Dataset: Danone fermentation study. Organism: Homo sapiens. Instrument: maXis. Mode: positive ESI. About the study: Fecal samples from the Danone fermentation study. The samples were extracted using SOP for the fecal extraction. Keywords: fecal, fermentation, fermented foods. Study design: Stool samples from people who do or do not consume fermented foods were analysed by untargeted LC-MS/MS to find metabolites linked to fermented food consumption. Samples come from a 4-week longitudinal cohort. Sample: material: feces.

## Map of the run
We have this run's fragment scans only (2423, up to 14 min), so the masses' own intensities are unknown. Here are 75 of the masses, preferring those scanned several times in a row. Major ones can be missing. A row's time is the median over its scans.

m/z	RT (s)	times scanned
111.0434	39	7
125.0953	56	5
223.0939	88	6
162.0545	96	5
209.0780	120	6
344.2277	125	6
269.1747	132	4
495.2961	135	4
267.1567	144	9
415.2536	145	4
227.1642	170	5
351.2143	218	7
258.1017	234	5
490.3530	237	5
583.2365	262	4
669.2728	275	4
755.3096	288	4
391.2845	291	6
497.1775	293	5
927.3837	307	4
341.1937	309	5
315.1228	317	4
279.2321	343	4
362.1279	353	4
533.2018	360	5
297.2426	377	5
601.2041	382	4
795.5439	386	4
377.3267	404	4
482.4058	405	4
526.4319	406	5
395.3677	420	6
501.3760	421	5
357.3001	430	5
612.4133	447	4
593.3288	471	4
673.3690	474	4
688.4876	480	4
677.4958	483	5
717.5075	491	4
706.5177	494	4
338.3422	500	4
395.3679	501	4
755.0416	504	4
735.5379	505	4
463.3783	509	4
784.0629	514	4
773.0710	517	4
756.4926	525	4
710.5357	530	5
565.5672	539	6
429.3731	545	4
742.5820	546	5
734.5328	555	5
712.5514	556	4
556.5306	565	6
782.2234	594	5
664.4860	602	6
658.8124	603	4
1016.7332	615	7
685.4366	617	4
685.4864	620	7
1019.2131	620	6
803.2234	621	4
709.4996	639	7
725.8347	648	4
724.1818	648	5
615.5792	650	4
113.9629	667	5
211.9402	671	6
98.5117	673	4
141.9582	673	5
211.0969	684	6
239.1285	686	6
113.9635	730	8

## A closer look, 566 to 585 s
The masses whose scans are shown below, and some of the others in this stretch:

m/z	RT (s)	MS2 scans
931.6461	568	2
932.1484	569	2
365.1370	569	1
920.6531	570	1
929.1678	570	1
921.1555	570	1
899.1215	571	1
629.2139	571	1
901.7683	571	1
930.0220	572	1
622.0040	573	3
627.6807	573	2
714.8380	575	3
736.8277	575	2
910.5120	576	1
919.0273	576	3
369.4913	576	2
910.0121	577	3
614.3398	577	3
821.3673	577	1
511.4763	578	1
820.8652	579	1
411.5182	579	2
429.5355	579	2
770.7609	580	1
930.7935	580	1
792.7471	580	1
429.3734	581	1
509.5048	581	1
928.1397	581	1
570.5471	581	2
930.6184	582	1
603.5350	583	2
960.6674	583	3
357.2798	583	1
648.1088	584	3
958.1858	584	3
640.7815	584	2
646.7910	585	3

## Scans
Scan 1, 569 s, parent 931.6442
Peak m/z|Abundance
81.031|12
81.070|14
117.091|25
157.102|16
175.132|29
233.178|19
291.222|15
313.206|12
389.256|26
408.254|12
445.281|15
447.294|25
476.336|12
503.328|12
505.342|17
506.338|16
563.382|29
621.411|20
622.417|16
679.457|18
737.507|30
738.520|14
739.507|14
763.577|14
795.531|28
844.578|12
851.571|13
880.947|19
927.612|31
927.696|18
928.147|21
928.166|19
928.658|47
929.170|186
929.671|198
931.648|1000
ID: Low-mass fragments fit 117.091 C6H13O2+, 81.070 C6H9+.

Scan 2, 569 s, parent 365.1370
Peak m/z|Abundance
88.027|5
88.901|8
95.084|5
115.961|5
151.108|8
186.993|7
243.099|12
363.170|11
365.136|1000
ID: Best ion formula, uncertain: C20H22NaO5+. This scan alone may not settle the call.

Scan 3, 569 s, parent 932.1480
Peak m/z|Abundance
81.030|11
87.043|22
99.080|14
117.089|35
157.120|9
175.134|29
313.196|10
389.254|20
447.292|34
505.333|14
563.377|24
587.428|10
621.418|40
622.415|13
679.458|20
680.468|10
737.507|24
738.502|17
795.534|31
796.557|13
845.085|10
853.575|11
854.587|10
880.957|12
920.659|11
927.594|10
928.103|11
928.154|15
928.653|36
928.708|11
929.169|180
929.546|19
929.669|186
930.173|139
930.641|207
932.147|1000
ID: Low-mass fragments fit 99.080 C6H11O+, 87.043 C4H7O2+.

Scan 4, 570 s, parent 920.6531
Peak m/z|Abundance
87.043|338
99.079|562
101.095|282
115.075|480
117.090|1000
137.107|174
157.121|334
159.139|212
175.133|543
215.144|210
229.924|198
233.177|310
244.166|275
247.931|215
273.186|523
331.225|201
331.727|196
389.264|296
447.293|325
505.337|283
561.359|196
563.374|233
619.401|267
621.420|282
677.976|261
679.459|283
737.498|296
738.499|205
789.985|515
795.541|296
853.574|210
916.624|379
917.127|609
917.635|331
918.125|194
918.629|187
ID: Low-mass fragments fit 137.107 C8H13N2+, 117.090 C6H13O2+, 115.075 C6H11O2+.

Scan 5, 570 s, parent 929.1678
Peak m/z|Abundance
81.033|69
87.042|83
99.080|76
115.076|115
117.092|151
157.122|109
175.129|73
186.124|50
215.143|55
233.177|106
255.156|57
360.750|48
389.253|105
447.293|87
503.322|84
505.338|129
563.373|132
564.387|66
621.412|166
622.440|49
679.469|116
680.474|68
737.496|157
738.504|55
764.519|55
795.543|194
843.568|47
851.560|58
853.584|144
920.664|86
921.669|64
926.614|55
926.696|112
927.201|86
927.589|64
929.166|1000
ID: Low-mass fragments fit 157.122 C9H17O2+, 115.076 C6H11O2+, 99.080 C6H11O+, 81.033 C5H5O+.

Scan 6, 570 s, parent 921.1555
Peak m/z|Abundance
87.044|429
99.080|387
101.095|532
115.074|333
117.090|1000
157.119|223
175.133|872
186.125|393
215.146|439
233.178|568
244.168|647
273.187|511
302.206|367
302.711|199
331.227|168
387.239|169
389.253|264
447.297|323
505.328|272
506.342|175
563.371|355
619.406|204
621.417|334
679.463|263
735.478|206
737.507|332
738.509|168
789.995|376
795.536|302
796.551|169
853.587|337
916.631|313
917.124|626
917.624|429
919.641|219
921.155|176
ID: Low-mass fragments fit 99.080 C6H11O+, 87.044 C4H7O2+.

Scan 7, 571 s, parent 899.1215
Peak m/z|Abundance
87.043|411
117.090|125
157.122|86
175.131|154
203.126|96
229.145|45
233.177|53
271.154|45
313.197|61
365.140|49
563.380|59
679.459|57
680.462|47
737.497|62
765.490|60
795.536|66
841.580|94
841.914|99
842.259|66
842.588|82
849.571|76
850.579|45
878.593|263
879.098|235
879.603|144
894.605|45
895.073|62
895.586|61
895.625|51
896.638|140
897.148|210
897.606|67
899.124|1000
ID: Low-mass fragments fit 157.122 C9H17O2+, 87.043 C4H7O2+.

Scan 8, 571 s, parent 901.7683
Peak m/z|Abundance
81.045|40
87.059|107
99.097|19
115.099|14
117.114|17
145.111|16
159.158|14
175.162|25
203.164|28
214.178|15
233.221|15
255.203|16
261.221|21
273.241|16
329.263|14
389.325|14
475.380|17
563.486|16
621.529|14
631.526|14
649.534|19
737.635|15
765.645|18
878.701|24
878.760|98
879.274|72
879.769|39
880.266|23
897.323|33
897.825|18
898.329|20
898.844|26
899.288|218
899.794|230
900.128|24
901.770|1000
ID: Low-mass fragments fit 117.114 C4H13N4+, 81.045 C4H5N2+.

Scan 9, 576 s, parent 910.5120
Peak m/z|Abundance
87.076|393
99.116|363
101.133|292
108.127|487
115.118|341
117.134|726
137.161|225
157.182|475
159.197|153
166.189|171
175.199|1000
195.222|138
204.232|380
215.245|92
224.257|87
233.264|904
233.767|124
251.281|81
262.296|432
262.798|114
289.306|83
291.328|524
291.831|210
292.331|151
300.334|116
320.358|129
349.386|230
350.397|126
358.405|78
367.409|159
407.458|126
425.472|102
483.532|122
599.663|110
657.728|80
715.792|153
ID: Low-mass fragments fit 101.133 C7H17+, 99.116 C7H15+.

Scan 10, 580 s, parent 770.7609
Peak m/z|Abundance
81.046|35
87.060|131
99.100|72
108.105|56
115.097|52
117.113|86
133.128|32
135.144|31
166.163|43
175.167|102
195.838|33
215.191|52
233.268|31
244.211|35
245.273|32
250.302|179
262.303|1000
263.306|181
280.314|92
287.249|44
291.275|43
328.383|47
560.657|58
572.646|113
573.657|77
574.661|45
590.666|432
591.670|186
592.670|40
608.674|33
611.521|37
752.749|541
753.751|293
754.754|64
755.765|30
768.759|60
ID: Neutral losses: H2O to 752.749. Low-mass fragments fit 117.113 C4H13N4+, 115.097 C4H11N4+.

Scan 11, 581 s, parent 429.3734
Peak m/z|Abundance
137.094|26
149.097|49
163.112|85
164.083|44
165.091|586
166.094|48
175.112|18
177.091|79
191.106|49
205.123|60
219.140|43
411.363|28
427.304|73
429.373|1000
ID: Ion formula C29H49O2+; adduct and structure open. This scan alone may not settle the call. Estimated probability 0.97.
Peaks:
- 163.112 C11H15O+
- 165.091 C10H13O2+
- 177.091 C11H13O2+
- 191.106 C12H15O2+
- 429.373 C29H49O2+ precursor

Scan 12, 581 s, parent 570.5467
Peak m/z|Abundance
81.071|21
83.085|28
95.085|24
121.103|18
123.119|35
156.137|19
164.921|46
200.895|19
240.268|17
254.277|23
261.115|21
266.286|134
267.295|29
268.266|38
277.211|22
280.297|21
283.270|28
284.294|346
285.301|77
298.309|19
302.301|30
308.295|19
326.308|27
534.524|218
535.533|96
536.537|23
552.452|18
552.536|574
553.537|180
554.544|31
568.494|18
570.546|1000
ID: Ion formula C35H72NO4+; adduct and structure open.

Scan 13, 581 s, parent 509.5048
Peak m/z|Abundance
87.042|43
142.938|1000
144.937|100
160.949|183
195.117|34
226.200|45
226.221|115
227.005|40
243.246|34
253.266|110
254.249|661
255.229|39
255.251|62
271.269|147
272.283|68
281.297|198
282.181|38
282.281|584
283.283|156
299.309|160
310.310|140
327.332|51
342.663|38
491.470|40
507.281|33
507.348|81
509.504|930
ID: Ion formula C32H65N2O2+; adduct and structure open. This scan alone may not settle the call.

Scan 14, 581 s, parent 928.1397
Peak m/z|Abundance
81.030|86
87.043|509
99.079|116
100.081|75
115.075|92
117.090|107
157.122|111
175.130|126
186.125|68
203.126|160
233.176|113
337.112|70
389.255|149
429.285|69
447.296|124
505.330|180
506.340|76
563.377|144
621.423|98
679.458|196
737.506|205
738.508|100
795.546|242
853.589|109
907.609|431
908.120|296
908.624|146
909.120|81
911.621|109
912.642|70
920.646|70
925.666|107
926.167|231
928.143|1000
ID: Low-mass fragments fit 157.122 C9H17O2+, 115.075 C6H11O2+.

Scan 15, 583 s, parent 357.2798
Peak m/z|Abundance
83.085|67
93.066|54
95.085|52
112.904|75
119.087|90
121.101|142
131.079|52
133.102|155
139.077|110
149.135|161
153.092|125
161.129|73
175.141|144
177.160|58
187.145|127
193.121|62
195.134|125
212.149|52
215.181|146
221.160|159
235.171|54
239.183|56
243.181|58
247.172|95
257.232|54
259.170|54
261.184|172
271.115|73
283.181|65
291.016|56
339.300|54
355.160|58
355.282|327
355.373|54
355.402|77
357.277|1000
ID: Ion formula C24H37O2+; adduct and structure open. This scan alone may not settle the call.

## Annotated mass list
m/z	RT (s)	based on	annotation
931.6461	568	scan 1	unknown
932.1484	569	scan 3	unknown
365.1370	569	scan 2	tentatively C20H22NaO5+
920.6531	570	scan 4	unknown
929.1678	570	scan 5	unknown
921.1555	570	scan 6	unknown
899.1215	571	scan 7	unknown
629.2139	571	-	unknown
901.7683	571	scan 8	unknown
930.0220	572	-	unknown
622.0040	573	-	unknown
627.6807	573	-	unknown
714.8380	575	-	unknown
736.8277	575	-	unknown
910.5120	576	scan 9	unknown
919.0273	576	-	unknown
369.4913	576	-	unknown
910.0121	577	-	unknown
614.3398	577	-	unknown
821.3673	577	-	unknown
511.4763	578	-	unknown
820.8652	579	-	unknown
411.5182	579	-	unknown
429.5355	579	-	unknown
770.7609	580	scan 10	unknown
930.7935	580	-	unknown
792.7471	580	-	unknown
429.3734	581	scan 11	probably C29H49O2+
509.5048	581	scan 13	probably C32H65N2O2+
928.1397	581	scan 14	unknown
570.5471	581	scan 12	probably C35H72NO4+
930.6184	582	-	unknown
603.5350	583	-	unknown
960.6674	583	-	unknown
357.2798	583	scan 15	probably C24H37O2+
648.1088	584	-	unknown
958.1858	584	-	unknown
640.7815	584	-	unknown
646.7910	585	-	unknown